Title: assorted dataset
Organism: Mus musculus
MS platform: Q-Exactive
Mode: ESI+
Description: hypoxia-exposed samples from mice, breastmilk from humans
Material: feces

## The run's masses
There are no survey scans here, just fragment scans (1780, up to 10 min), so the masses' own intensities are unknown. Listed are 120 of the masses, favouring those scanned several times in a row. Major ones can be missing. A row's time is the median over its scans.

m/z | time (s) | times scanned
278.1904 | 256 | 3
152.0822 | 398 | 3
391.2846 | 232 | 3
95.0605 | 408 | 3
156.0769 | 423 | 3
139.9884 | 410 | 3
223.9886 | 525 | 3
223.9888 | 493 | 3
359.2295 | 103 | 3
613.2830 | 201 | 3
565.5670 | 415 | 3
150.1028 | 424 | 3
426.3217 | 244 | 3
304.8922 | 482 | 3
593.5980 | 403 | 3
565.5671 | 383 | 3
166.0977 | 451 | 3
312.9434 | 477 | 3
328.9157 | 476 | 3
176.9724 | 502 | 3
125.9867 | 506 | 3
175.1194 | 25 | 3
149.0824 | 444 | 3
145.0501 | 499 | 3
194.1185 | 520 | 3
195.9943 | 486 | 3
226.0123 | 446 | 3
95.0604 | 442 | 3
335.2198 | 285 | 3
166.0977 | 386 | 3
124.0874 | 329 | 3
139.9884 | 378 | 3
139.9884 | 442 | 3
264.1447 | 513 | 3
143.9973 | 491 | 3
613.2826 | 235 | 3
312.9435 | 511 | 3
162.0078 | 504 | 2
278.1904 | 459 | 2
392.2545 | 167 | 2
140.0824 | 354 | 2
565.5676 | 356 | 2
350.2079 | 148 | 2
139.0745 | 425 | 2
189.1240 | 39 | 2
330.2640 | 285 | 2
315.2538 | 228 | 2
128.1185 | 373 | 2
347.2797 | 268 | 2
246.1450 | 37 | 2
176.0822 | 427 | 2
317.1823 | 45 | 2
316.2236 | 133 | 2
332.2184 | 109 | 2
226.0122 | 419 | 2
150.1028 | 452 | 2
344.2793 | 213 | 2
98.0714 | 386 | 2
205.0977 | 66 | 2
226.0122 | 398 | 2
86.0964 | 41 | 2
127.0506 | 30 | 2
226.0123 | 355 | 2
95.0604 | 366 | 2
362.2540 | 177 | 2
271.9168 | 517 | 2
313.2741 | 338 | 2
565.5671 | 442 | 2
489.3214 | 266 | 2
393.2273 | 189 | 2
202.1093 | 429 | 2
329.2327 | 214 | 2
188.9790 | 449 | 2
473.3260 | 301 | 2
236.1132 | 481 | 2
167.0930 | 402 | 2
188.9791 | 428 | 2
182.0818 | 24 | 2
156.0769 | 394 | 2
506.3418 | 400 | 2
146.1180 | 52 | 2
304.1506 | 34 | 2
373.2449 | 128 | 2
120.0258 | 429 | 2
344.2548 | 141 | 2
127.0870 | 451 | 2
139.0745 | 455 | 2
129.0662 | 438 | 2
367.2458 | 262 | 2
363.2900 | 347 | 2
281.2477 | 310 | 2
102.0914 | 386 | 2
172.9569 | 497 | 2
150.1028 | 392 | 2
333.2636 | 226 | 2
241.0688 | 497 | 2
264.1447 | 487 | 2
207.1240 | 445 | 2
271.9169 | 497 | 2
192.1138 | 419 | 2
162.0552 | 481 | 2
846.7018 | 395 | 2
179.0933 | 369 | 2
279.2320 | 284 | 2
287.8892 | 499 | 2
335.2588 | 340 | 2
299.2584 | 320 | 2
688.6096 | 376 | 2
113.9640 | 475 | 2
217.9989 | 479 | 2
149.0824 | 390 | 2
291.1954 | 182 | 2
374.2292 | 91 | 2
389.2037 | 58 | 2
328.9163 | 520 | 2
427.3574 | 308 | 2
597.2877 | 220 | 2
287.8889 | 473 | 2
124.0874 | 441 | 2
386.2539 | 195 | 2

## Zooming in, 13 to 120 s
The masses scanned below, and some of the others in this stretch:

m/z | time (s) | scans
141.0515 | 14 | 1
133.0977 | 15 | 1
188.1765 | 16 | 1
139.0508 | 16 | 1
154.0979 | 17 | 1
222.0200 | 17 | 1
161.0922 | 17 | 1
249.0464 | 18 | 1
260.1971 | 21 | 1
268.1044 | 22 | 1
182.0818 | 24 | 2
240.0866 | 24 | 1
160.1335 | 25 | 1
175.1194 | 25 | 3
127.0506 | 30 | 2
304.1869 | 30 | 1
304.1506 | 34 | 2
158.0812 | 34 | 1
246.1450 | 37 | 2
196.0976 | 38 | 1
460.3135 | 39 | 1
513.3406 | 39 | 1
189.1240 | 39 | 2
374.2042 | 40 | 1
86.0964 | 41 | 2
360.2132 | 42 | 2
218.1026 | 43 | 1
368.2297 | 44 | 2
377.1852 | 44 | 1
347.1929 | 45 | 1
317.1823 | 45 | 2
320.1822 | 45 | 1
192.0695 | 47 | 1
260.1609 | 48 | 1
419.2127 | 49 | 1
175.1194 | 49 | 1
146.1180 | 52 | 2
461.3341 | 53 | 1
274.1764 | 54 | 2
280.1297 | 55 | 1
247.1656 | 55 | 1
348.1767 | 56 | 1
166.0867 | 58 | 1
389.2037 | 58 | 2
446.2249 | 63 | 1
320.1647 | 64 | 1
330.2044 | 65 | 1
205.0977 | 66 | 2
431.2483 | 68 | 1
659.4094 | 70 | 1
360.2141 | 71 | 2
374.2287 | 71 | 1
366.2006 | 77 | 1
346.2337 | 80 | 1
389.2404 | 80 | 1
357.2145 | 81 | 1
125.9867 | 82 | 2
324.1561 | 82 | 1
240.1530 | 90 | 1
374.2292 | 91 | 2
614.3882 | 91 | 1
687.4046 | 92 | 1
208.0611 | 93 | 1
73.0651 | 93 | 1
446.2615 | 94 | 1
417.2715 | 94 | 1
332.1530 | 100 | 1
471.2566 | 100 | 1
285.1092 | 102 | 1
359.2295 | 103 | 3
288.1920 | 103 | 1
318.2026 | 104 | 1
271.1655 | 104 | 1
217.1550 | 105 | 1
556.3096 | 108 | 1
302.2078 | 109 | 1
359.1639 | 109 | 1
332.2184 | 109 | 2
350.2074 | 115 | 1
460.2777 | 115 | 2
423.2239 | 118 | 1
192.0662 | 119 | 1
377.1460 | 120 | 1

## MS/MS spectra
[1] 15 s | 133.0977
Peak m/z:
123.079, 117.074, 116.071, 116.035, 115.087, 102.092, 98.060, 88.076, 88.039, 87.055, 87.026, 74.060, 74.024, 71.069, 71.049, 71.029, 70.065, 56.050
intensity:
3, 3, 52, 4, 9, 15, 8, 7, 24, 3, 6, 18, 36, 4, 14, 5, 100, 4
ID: The ion is C5H13N2O2+.
Assigned peaks: 116.071 = C5H10NO2+ (NH3 lost) | 115.087 = C5H11N2O+ (H2O lost) | 98.060 = C5H8NO+ (H2O + NH3 lost) | 88.076 = C4H10NO+ (CH3NO lost) | 88.039 = C3H6NO2+ (C2H7N lost) | 74.060 = C3H8NO+ (C2H5NO lost) | 74.024 = C2H4NO2+ (C3H9N lost) | 71.049 = C4H7O+ (CH6N2O lost) | 70.065 = C4H8N+ (CH5NO2 lost) | 56.050 = C3H6N+ (C2H7NO2 lost)

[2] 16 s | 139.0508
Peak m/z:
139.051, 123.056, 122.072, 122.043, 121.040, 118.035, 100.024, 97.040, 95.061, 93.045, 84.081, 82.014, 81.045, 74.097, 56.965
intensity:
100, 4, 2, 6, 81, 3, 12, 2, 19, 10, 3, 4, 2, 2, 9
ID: Formula C6H6N2O2, ion [M+H]+. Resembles Urocanic acid (O=C(O)C=Cc1c[nH]cn1) but not peak for peak; possibly an isomer.
Assigned peaks: 139.051 = C6H7N2O2+ (precursor) | 121.040 = C6H5N2O+ (H2O lost) | 97.040 = C4H5N2O+ (C2H2O lost) | 95.061 = C5H7N2+ (CO2 lost) | 93.045 = C5H5N2+ (CH2O2 lost)

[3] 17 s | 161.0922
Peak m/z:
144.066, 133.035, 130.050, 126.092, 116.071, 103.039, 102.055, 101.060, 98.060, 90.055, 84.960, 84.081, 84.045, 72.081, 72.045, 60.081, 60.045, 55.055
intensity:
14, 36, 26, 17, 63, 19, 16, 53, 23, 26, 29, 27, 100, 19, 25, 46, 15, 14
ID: Likely formula C6H12N2O3 ([M+H]+, ion C6H13N2O3+).
Assigned peaks: 144.066 = C6H10NO3+ (NH3 lost) | 130.050 = C5H8NO3+ (CH5N lost) | 116.071 = C5H10NO2+ (CH3NO lost) | 103.039 = C4H7O3+ (C2H6N2 lost) | 102.055 = C4H8NO2+ (C2H5NO lost) | 101.060 = C5H9O2+ (CH4N2O lost) | 98.060 = C5H8NO+ (CH5NO2 lost) | 90.055 = C3H8NO2+ (C3H5NO lost) | 84.081 = C5H10N+ (CH3NO3 lost) | 84.045 = C4H6NO+ (C2H7NO2 lost) | 72.081 = C4H10N+ (C2H3NO3 lost) | 72.045 = C3H6NO+ (C3H7NO2 lost) | 60.081 = C3H10N+ | 60.045 = C2H6NO+ | 55.055 = C4H7+

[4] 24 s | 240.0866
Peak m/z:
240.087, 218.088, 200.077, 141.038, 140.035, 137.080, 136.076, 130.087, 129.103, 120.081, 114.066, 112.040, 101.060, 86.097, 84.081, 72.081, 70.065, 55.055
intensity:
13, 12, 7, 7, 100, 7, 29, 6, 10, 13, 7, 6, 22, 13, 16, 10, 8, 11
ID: Best ion formula, uncertain: C11H14NO5+.
Assigned peaks: 240.087 = C11H14NO5+ (precursor) | 140.035 = C6H6NO3+ | 136.076 = C8H10NO+ | 120.081 = C8H10N+ | 112.040 = C5H6NO2+ | 101.060 = C5H9O2+ | 84.081 = C5H10N+ | 72.081 = C4H10N+ | 70.065 = C4H8N+ | 55.055 = C4H7+

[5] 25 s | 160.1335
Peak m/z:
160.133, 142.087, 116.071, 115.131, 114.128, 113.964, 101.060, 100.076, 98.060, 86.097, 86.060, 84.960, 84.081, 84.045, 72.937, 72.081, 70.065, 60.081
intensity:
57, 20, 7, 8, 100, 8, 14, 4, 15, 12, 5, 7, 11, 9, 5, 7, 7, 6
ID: The ion is C8H18NO2+. Class: Carboxylic acids and derivatives.
Assigned peaks: 160.133 = C8H18NO2+ (precursor) | 116.071 = C5H10NO2+ (C3H8 lost) | 114.128 = C7H16N+ (CH2O2 lost) | 101.060 = C5H9O2+ (C3H9N lost) | 100.076 = C5H10NO+ (C3H8O lost) | 98.060 = C5H8NO+ | 86.097 = C5H12N+ (C3H6O2 lost) | 86.060 = C4H8NO+ (C4H10O lost) | 84.081 = C5H10N+ (C3H8O2 lost) | 84.045 = C4H6NO+ | 72.081 = C4H10N+ (C4H8O2 lost) | 70.065 = C4H8N+ (C4H10O2 lost) | 60.081 = C3H10N+

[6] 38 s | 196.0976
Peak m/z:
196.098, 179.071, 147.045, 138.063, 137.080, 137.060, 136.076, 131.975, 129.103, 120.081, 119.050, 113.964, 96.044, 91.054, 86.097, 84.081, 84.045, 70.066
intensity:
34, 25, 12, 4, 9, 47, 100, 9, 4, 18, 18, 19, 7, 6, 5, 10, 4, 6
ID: Best ion formula, uncertain: C10H14NO3+.
Ranked candidates for C10H13NO3 [M+H]+: Tyrosine methyl ester, COC(=O)C(N)Cc1ccc(O)cc1 (0.45) | none of these (0.55)
Assigned peaks: 196.098 = C10H14NO3+ (precursor) | 179.071 = C10H11O3+ (NH3 lost) | 147.045 = C9H7O2+ | 137.060 = C8H9O2+ (C2H5NO lost) | 136.076 = C8H10NO+ (C2H4O2 lost) | 120.081 = C8H10N+ (C2H4O3 lost) | 119.050 = C8H7O+ (C2H7NO2 lost) | 96.044 = C5H6NO+ | 91.054 = C7H7+ | 84.081 = C5H10N+ | 70.066 = C4H8N+

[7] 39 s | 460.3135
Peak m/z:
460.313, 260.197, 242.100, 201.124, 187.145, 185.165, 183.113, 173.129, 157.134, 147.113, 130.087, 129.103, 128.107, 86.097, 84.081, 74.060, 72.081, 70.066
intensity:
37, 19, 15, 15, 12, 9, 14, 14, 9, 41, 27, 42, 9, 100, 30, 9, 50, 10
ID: Likely formula C21H41N5O6 ([M+H]+, ion C21H42N5O6+). Class: Polypeptides.
Ranked candidates for C21H41N5O6 [M+H]+: CC(C)CC(N)C(=O)NC(C(=O)NC(C(=O)NC(CCCCN)C(=O)O)C(C)C)C(C)O (in silico) (0.06) | CC(C)CC(NC(=O)C(NC(=O)C(N)C(C)C)C(C)O)C(=O)NC(CCCCN)C(=O)O (in silico) (0.04) | none of these (0.90)
Assigned peaks: 460.313 = C21H42N5O6+ (precursor) | 260.197 = C12H26N3O3+ | 201.124 = C9H17N2O3+ | 187.145 = C9H19N2O2+ | 185.165 = C10H21N2O+ | 183.113 = C9H15N2O2+ | 173.129 = C8H17N2O2+ | 157.134 = C8H17N2O+ | 147.113 = C6H15N2O2+ | 130.087 = C6H12NO2+ | 129.103 = C6H13N2O+ | 128.107 = C7H14NO+ | 86.097 = C5H12N+ | 84.081 = C5H10N+ | 74.060 = C3H8NO+ | 72.081 = C4H10N+ | 70.066 = C4H8N+

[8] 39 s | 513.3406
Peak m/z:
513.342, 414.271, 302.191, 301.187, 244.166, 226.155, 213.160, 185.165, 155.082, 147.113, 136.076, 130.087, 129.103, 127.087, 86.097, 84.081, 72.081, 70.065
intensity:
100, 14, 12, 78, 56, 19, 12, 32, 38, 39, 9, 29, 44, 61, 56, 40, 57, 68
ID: Likely formula C24H44N6O6 ([M+H]+, ion C24H45N6O6+). Class: Polypeptides.
Assigned peaks: 513.342 = C24H45N6O6+ (precursor) | 414.271 = C19H36N5O5+ (C5H9NO lost) | 301.187 = C13H25N4O4+ | 244.166 = C11H22N3O3+ | 226.155 = C11H20N3O2+ | 213.160 = C11H21N2O2+ | 185.165 = C10H21N2O+ | 155.082 = C7H11N2O2+ | 147.113 = C6H15N2O2+ | 136.076 = C8H10NO+ | 130.087 = C6H12NO2+ | 129.103 = C6H13N2O+ | 127.087 = C6H11N2O+ | 86.097 = C5H12N+ | 84.081 = C5H10N+ | 72.081 = C4H10N+ | 70.065 = C4H8N+

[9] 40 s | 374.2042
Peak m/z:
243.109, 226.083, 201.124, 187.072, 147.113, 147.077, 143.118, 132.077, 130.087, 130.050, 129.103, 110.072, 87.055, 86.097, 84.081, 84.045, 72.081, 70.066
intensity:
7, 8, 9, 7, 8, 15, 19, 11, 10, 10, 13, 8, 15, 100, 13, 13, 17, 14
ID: Likely formula C15H27N5O6 ([M+H]+, ion C15H28N5O6+). Class: Polypeptides.
Assigned peaks: 243.109 = C9H15N4O4+ | 226.083 = C9H12N3O4+ | 201.124 = C9H17N2O3+ | 187.072 = C7H11N2O4+ | 147.113 = C6H15N2O2+ | 147.077 = C5H11N2O3+ | 143.118 = C7H15N2O+ | 132.077 = C4H10N3O2+ | 130.087 = C6H12NO2+ | 130.050 = C5H8NO3+ | 129.103 = C6H13N2O+ | 110.072 = C5H8N3+ | 87.055 = C3H7N2O+ | 86.097 = C5H12N+ | 84.081 = C5H10N+ | 84.045 = C4H6NO+ | 72.081 = C4H10N+ | 70.066 = C4H8N+

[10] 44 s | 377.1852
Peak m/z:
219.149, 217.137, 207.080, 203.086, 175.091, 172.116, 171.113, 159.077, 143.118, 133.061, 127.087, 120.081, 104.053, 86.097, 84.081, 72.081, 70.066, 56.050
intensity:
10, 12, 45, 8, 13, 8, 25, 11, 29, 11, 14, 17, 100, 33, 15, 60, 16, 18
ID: Likely formula C15H28N4O5S ([M+H]+, ion C15H29N4O5S+). Class: Polypeptides.
Ranked candidates for C15H28N4O5S [M+H]+: CSCCC(NC(=O)C(C)NC(=O)C(N)C(C)C)C(=O)NCC(=O)O (in silico) (0.10) | none of these (0.90)
Assigned peaks: 219.149 = C13H19N2O+ | 217.137 = C10H21N2OS+ | 203.086 = C8H15N2O2S+ | 175.091 = C7H15N2OS+ | 171.113 = C8H15N2O2+ | 159.077 = C6H11N2O3+ | 143.118 = C7H15N2O+ | 133.061 = C4H9N2O3+ | 127.087 = C6H11N2O+ | 120.081 = C8H10N+ | 104.053 = C4H10NS+ | 86.097 = C5H12N+ | 84.081 = C5H10N+ | 72.081 = C4H10N+ | 70.066 = C4H8N+ | 56.050 = C3H6N+

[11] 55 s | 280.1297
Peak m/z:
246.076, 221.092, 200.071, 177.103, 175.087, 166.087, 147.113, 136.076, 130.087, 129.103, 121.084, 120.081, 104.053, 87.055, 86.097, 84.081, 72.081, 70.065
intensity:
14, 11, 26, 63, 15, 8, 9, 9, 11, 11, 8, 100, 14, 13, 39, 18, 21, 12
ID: Level 3: C13H17N3O4 | [M+H]+ | asparaginyl-phenylalanine or isomer | NC(=O)CC(N)C(=O)NC(Cc1ccccc1)C(=O)O. (Organic acids and derivatives / Carboxylic acids and derivatives).
Assigned peaks: 221.092 = C11H13N2O3+ (C2H5NO lost) | 200.071 = C12H10NO2+ | 177.103 = C10H13N2O+ | 175.087 = C10H11N2O+ | 166.087 = C9H12NO2+ | 130.087 = C6H12NO2+ | 120.081 = C8H10N+ | 87.055 = C3H7N2O+ | 86.097 = C5H12N+ | 84.081 = C5H10N+ | 72.081 = C4H10N+ | 70.065 = C4H8N+

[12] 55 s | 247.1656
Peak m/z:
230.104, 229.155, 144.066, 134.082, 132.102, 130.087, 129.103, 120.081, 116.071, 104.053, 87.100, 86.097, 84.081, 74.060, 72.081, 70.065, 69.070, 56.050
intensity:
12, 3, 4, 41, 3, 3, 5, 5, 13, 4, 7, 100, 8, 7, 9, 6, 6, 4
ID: The ion is C11H23N2O4+. Class: Carboxylic acids and derivatives.
Assigned peaks: 134.082 = C5H12NO3+ | 129.103 = C6H13N2O+ | 120.081 = C8H10N+ | 116.071 = C5H10NO2+ | 86.097 = C5H12N+ | 84.081 = C5H10N+ | 74.060 = C3H8NO+ | 72.081 = C4H10N+ | 70.065 = C4H8N+ | 69.070 = C5H9+ | 56.050 = C3H6N+

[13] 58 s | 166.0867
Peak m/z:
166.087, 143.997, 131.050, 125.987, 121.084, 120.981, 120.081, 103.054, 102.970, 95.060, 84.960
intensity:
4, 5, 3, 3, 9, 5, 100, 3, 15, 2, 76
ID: The ion is C9H12NO2+. Possibly formed in the source.
Assigned peaks: 166.087 = C9H12NO2+ (precursor) | 120.081 = C8H10N+ (CH2O2 lost)

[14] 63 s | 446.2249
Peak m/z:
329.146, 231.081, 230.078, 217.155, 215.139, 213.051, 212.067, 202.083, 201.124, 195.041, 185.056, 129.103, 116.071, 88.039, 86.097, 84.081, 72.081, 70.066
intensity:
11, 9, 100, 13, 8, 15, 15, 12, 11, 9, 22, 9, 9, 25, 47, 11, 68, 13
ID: Likely formula C18H31N5O8 ([M+H]+, ion C18H32N5O8+). Class: Polypeptides.
Assigned peaks: 329.146 = C13H21N4O6+ | 230.078 = C8H12N3O5+ | 217.155 = C10H21N2O3+ | 215.139 = C10H19N2O3+ | 213.051 = C8H9N2O5+ | 212.067 = C8H10N3O4+ | 202.083 = C7H12N3O4+ | 201.124 = C9H17N2O3+ | 195.041 = C8H7N2O4+ | 185.056 = C7H9N2O4+ | 129.103 = C6H13N2O+ | 116.071 = C5H10NO2+ | 88.039 = C3H6NO2+ | 86.097 = C5H12N+ | 84.081 = C5H10N+ | 72.081 = C4H10N+ | 70.066 = C4H8N+

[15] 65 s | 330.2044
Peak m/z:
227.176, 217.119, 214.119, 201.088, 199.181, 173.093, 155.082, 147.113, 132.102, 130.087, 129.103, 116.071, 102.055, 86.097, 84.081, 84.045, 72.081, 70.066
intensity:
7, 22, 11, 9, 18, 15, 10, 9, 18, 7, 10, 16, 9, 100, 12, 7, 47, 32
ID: Likely formula C15H27N3O5 ([M+H]+, ion C15H28N3O5+).
Assigned peaks: 227.176 = C12H23N2O2+ | 217.119 = C9H17N2O4+ | 214.119 = C9H16N3O3+ | 201.088 = C8H13N2O4+ | 199.181 = C11H23N2O+ | 173.093 = C7H13N2O3+ | 155.082 = C7H11N2O2+ | 147.113 = C6H15N2O2+ | 132.102 = C6H14NO2+ | 130.087 = C6H12NO2+ | 129.103 = C6H13N2O+ | 116.071 = C5H10NO2+ | 102.055 = C4H8NO2+ | 86.097 = C5H12N+ | 84.081 = C5H10N+ | 84.045 = C4H6NO+ | 72.081 = C4H10N+ | 70.066 = C4H8N+

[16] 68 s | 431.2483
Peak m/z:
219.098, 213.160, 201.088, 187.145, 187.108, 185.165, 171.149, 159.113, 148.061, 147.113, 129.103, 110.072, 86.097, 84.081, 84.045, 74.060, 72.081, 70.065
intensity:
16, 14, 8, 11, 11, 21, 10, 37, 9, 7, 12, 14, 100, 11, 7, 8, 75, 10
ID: Likely formula C19H34N4O7 ([M+H]+, ion C19H35N4O7+). Class: Polypeptides.
Assigned peaks: 219.098 = C8H15N2O5+ | 213.160 = C11H21N2O2+ | 201.088 = C8H13N2O4+ | 187.145 = C9H19N2O2+ | 187.108 = C8H15N2O3+ | 185.165 = C10H21N2O+ | 171.149 = C9H19N2O+ | 159.113 = C7H15N2O2+ | 148.061 = C5H10NO4+ | 147.113 = C6H15N2O2+ | 129.103 = C6H13N2O+ | 110.072 = C5H8N3+ | 86.097 = C5H12N+ | 84.081 = C5H10N+ | 84.045 = C4H6NO+ | 74.060 = C3H8NO+ | 72.081 = C4H10N+ | 70.065 = C4H8N+

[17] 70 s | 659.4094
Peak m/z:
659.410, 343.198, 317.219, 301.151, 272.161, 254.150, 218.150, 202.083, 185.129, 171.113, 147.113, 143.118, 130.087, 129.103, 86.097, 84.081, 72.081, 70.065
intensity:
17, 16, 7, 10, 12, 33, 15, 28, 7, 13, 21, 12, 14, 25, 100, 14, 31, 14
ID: Small ions: 171.113 C8H15N2O2+, 147.113 C6H15N2O2+, 143.118 C7H15N2O+, 130.087 C6H12NO2+, 129.103 C6H13N2O+, 86.097 C5H12N+, 84.081 C5H10N+, 72.081 C4H10N+, 70.065 C4H8N+. Possible markers: 86.097 (leucine or isoleucine immonium).

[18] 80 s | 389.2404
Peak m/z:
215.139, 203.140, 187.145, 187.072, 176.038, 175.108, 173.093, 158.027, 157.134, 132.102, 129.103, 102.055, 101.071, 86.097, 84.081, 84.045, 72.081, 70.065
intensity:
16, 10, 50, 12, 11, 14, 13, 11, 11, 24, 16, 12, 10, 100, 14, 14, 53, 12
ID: Likely formula C17H32N4O6 ([M+H]+, ion C17H33N4O6+).
Assigned peaks: 215.139 = C10H19N2O3+ | 203.140 = C9H19N2O3+ | 187.145 = C9H19N2O2+ | 187.072 = C7H11N2O4+ | 175.108 = C7H15N2O3+ | 173.093 = C7H13N2O3+ | 157.134 = C8H17N2O+ | 132.102 = C6H14NO2+ | 129.103 = C6H13N2O+ | 102.055 = C4H8NO2+ | 101.071 = C4H9N2O+ | 86.097 = C5H12N+ | 84.081 = C5H10N+ | 84.045 = C4H6NO+ | 72.081 = C4H10N+ | 70.065 = C4H8N+

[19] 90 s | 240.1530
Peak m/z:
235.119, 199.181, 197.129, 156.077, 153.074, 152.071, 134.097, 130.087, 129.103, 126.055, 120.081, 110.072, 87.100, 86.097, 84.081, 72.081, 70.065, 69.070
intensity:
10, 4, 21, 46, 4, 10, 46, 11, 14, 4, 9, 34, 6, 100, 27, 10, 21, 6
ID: Small ions: 134.097 C9H12N+, 120.081 C8H10N+, 110.072 C5H8N3+, 86.097 C5H12N+, 84.081 C5H10N+, 72.081 C4H10N+, 70.065 C4H8N+, 69.070 C5H9+. Possible markers: 110.072 (histidine immonium), 86.097 (leucine or isoleucine immonium), 84.081 (lysine or pipecolate immonium).

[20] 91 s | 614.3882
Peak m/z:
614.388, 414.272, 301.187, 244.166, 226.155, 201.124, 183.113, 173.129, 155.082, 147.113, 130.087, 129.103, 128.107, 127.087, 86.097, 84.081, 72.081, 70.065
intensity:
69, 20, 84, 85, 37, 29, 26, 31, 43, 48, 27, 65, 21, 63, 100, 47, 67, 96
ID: Likely formula C28H51N7O8 ([M+H]+, ion C28H52N7O8+). Class: Polypeptides.
Ranked candidates for C28H51N7O8 [M+H]+: CC(C)CC(NC(=O)C(NC(=O)C(N)C(C)C)C(C)O)C(=O)NCC(=O)N1CCCC1C(=O)NC(CCCCN)C(=O)O (in silico) (0.14) | none of these (0.86)
Assigned peaks: 614.388 = C28H52N7O8+ (precursor) | 414.272 = C19H36N5O5+ | 301.187 = C13H25N4O4+ | 244.166 = C11H22N3O3+ | 226.155 = C11H20N3O2+ | 201.124 = C9H17N2O3+ | 183.113 = C9H15N2O2+ | 173.129 = C8H17N2O2+ | 155.082 = C7H11N2O2+ | 147.113 = C6H15N2O2+ | 130.087 = C6H12NO2+ | 129.103 = C6H13N2O+ | 128.107 = C7H14NO+ | 127.087 = C6H11N2O+ | 86.097 = C5H12N+ | 84.081 = C5H10N+ | 72.081 = C4H10N+ | 70.065 = C4H8N+

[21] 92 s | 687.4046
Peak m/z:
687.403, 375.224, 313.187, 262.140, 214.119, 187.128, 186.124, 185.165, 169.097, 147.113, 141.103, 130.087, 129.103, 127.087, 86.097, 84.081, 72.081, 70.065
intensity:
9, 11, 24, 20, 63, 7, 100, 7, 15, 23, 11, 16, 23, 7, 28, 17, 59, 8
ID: Likely formula C30H54N8O10 ([M+H]+, ion C30H55N8O10+). Class: Peptidomimetics.
Assigned peaks: 687.403 = C30H55N8O10+ (precursor) | 375.224 = C16H31N4O6+ | 262.140 = C10H20N3O5+ | 214.119 = C9H16N3O3+ | 186.124 = C8H16N3O2+ | 185.165 = C10H21N2O+ | 169.097 = C8H13N2O2+ | 147.113 = C6H15N2O2+ | 141.103 = C7H13N2O+ | 130.087 = C6H12NO2+ | 129.103 = C6H13N2O+ | 127.087 = C6H11N2O+ | 86.097 = C5H12N+ | 84.081 = C5H10N+ | 72.081 = C4H10N+ | 70.065 = C4H8N+

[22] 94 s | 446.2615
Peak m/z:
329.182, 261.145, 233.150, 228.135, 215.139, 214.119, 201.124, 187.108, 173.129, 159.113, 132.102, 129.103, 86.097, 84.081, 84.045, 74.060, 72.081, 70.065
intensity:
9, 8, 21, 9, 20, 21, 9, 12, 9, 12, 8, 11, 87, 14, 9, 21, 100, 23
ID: Likely formula C19H35N5O7 ([M+H]+, ion C19H36N5O7+).
Assigned peaks: 329.182 = C14H25N4O5+ | 261.145 = C11H21N2O5+ | 233.150 = C10H21N2O4+ | 228.135 = C10H18N3O3+ | 215.139 = C10H19N2O3+ | 214.119 = C9H16N3O3+ | 201.124 = C9H17N2O3+ | 187.108 = C8H15N2O3+ | 173.129 = C8H17N2O2+ | 159.113 = C7H15N2O2+ | 132.102 = C6H14NO2+ | 129.103 = C6H13N2O+ | 86.097 = C5H12N+ | 84.081 = C5H10N+ | 84.045 = C4H6NO+ | 74.060 = C3H8NO+ | 72.081 = C4H10N+ | 70.065 = C4H8N+

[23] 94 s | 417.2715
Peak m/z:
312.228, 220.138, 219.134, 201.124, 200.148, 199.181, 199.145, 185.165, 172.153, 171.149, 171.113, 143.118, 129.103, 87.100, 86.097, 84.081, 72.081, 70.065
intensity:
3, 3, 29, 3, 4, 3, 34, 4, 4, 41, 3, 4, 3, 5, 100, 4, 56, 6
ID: Likely formula C19H36N4O6 ([M+H]+, ion C19H37N4O6+). Class: Polypeptides.
Ranked candidates for C19H36N4O6 [M+H]+: CCC(C)C(NC(=O)C(NC(=O)C(N)C(C)C)C(C)C)C(=O)NC(CO)C(=O)O (in silico) (0.08) | CC(C)CC(NC(=O)C(NC(=O)C(N)C(C)C)C(C)C)C(=O)NC(CO)C(=O)O (in silico) (0.03) | none of these (0.89)
Assigned peaks: 219.134 = C9H19N2O4+ | 199.145 = C10H19N2O2+ | 171.149 = C9H19N2O+ | 143.118 = C7H15N2O+ | 86.097 = C5H12N+ | 72.081 = C4H10N+ | 70.065 = C4H8N+

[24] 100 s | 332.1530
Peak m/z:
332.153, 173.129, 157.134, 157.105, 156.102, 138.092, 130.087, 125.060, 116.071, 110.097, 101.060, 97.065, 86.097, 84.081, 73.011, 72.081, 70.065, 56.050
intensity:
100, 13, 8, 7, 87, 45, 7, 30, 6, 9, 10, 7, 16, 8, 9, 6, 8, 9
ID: Best ion formula, uncertain: C15H26NO5S+.
Assigned peaks: 332.153 = C15H26NO5S+ (precursor) | 156.102 = C8H14NO2+ | 138.092 = C8H12NO+ | 130.087 = C6H12NO2+ | 125.060 = C7H9O2+ | 116.071 = C5H10NO2+ | 110.097 = C7H12N+ | 101.060 = C5H9O2+ | 97.065 = C6H9O+ | 86.097 = C5H12N+ | 84.081 = C5H10N+ | 73.011 = C3H5S+ | 72.081 = C4H10N+ | 70.065 = C4H8N+ | 56.050 = C3H6N+

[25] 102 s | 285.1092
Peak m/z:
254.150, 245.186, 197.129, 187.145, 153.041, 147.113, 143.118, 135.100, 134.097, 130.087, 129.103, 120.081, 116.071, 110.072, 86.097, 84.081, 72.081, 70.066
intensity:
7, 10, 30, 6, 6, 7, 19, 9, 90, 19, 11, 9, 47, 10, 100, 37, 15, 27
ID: Small ions: 147.113 C6H15N2O2+, 143.118 C7H15N2O+, 130.087 C6H12NO2+, 129.103 C6H13N2O+, 120.081 C8H10N+, 116.071 C5H10NO2+, 110.072 C5H8N3+, 86.097 C5H12N+, 84.081 C5H10N+, 72.081 C4H10N+, 70.066 C4H8N+. Possible markers: 86.097 (leucine or isoleucine immonium), 84.081 (lysine or pipecolate immonium), 70.066 (proline immonium). Candidate ion formulas, none certain: C12H17N2O6+, score 0.38.

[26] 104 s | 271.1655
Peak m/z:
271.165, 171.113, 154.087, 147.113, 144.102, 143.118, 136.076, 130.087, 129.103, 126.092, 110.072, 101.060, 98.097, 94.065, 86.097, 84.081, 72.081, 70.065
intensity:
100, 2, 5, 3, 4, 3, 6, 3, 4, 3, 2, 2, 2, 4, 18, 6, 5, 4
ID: Best ion formula, uncertain: C13H23N2O4+.
Assigned peaks: 271.165 = C13H23N2O4+ (precursor) | 171.113 = C8H15N2O2+ | 154.087 = C8H12NO2+ | 147.113 = C6H15N2O2+ | 144.102 = C7H14NO2+ | 143.118 = C7H15N2O+ | 136.076 = C8H10NO+ | 130.087 = C6H12NO2+ | 129.103 = C6H13N2O+ | 126.092 = C7H12NO+ | 101.060 = C5H9O2+ | 98.097 = C6H12N+ | 94.065 = C6H8N+ | 86.097 = C5H12N+ | 84.081 = C5H10N+ | 72.081 = C4H10N+ | 70.065 = C4H8N+

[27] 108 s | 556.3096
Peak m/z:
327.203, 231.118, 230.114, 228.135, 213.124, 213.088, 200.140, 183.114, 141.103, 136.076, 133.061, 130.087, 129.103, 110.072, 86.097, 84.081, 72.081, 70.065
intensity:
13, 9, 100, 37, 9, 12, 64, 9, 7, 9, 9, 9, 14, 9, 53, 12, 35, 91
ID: Likely formula C24H41N7O8 ([M+H]+, ion C24H42N7O8+).
Ranked candidates for C24H41N7O8 [M+H]+: CCC(C)C(NC(=O)C(N)CC(N)=O)C(=O)NC(C(=O)N1CCCC1C(=O)NC(CC(N)=O)C(=O)O)C(C)C (in silico) (0.12) | CC(C)CC(NC(=O)C(N)CC(N)=O)C(=O)NC(C(=O)N1CCCC1C(=O)NC(CC(N)=O)C(=O)O)C(C)C (in silico) (0.03) | none of these (0.85)
Assigned peaks: 230.114 = C9H16N3O4+ | 228.135 = C10H18N3O3+ | 213.124 = C10H17N2O3+ | 213.088 = C9H13N2O4+ | 200.140 = C9H18N3O2+ | 183.114 = C9H15N2O2+ | 141.103 = C7H13N2O+ | 136.076 = C8H10NO+ | 133.061 = C4H9N2O3+ | 130.087 = C6H12NO2+ | 129.103 = C6H13N2O+ | 110.072 = C5H8N3+ | 86.097 = C5H12N+ | 84.081 = C5H10N+ | 72.081 = C4H10N+ | 70.065 = C4H8N+

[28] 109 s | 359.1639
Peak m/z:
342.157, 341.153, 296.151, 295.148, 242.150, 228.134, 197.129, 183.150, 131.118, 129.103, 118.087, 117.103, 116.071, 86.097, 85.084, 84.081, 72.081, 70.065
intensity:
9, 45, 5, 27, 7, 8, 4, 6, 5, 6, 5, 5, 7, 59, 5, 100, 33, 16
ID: Likely formula C16H26N2O5S ([M+H]+, ion C16H27N2O5S+).
Assigned peaks: 341.153 = C16H25N2O4S+ (H2O lost) | 295.148 = C15H23N2O2S+ (CH2O2 + H2O lost) | 197.129 = C10H17N2O2+ | 183.150 = C10H19N2O+ | 131.118 = C6H15N2O+ | 129.103 = C6H13N2O+ | 118.087 = C5H12NO2+ | 117.103 = C5H13N2O+ | 116.071 = C5H10NO2+ | 86.097 = C5H12N+ | 84.081 = C5H10N+ | 72.081 = C4H10N+ | 70.065 = C4H8N+

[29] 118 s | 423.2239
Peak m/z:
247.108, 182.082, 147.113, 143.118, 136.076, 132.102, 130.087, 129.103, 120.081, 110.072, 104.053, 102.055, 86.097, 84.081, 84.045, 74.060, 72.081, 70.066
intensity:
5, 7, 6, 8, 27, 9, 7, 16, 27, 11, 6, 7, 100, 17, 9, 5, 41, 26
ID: Likely formula C20H30N4O6 ([M+H]+, ion C20H31N4O6+).
Assigned peaks: 247.108 = C13H15N2O3+ | 182.082 = C9H12NO3+ | 147.113 = C6H15N2O2+ | 143.118 = C7H15N2O+ | 136.076 = C8H10NO+ | 132.102 = C6H14NO2+ | 130.087 = C6H12NO2+ | 129.103 = C6H13N2O+ | 120.081 = C8H10N+ | 110.072 = C5H8N3+ | 102.055 = C4H8NO2+ | 86.097 = C5H12N+ | 84.081 = C5H10N+ | 84.045 = C4H6NO+ | 74.060 = C3H8NO+ | 72.081 = C4H10N+ | 70.066 = C4H8N+

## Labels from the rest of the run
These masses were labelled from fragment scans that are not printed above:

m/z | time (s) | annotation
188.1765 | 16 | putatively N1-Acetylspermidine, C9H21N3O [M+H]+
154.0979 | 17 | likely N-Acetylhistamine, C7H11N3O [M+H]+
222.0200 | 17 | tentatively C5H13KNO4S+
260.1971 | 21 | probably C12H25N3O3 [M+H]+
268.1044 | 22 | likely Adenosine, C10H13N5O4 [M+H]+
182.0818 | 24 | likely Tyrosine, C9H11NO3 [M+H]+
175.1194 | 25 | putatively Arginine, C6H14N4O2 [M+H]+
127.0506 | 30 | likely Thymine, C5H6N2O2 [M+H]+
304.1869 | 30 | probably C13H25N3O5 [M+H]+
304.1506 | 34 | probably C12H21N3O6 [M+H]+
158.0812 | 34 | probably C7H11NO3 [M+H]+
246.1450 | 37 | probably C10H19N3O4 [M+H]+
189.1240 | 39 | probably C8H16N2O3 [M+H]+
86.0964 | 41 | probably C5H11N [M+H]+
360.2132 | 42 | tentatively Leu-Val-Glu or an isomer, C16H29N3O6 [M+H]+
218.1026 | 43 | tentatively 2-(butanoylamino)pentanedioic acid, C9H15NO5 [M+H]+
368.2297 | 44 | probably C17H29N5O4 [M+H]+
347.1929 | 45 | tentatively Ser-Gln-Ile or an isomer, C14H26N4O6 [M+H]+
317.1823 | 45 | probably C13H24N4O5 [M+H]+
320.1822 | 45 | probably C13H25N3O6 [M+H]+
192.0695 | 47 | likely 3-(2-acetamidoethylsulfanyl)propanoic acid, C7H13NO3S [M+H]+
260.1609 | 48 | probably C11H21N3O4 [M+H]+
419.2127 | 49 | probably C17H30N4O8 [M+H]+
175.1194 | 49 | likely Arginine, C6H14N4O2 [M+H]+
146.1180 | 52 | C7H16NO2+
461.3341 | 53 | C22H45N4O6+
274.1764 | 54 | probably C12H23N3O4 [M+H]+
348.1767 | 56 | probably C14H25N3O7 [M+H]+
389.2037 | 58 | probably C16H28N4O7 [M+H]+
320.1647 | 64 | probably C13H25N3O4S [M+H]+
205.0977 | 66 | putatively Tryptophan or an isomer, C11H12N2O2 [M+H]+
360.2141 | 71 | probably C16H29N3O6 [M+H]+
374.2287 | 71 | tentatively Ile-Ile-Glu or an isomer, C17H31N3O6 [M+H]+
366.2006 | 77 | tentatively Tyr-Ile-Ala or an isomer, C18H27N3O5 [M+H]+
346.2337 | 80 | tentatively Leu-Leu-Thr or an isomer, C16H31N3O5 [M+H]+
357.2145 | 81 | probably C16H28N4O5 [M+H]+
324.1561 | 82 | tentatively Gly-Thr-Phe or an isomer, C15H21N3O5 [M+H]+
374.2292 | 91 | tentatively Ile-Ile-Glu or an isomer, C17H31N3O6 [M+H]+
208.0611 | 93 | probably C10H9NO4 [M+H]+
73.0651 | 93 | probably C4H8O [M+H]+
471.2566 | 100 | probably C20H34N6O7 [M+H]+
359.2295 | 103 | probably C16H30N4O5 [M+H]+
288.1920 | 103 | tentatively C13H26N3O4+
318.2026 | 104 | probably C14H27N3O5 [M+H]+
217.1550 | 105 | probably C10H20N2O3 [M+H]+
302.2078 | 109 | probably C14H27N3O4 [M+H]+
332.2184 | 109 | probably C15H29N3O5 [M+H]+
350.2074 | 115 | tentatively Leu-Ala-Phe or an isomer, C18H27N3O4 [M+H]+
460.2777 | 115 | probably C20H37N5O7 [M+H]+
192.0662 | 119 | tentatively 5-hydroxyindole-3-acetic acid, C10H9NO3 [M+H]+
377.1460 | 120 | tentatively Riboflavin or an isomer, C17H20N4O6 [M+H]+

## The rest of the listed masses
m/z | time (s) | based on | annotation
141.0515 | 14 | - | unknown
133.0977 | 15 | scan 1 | C5H13N2O2+
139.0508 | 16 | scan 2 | tentatively Urocanic acid or an isomer, C6H6N2O2 [M+H]+
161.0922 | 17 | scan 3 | probably C6H12N2O3 [M+H]+
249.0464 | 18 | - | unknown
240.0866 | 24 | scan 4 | tentatively C11H14NO5+
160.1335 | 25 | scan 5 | C8H18NO2+
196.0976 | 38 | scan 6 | tentatively C10H14NO3+
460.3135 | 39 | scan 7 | probably C21H41N5O6 [M+H]+
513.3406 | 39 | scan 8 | probably C24H44N6O6 [M+H]+
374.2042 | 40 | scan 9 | probably C15H27N5O6 [M+H]+
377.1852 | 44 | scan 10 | probably C15H28N4O5S [M+H]+
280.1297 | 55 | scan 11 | tentatively asparaginyl-phenylalanine or an isomer, C13H17N3O4 [M+H]+
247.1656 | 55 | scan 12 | C11H23N2O4+
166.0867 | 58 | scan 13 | C9H12NO2+
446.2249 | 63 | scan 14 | probably C18H31N5O8 [M+H]+
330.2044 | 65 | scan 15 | probably C15H27N3O5 [M+H]+
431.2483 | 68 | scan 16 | probably C19H34N4O7 [M+H]+
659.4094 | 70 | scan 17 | unknown
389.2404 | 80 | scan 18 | probably C17H32N4O6 [M+H]+
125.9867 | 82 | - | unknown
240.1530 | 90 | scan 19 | unknown
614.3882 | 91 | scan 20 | probably C28H51N7O8 [M+H]+
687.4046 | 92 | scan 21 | probably C30H54N8O10 [M+H]+
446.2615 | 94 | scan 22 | probably C19H35N5O7 [M+H]+
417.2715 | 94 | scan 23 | probably C19H36N4O6 [M+H]+
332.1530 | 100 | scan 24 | tentatively C15H26NO5S+
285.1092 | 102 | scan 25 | unknown
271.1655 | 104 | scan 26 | tentatively C13H23N2O4+
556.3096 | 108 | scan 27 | probably C24H41N7O8 [M+H]+
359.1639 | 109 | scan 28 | probably C16H26N2O5S [M+H]+
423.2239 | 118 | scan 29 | probably C20H30N4O6 [M+H]+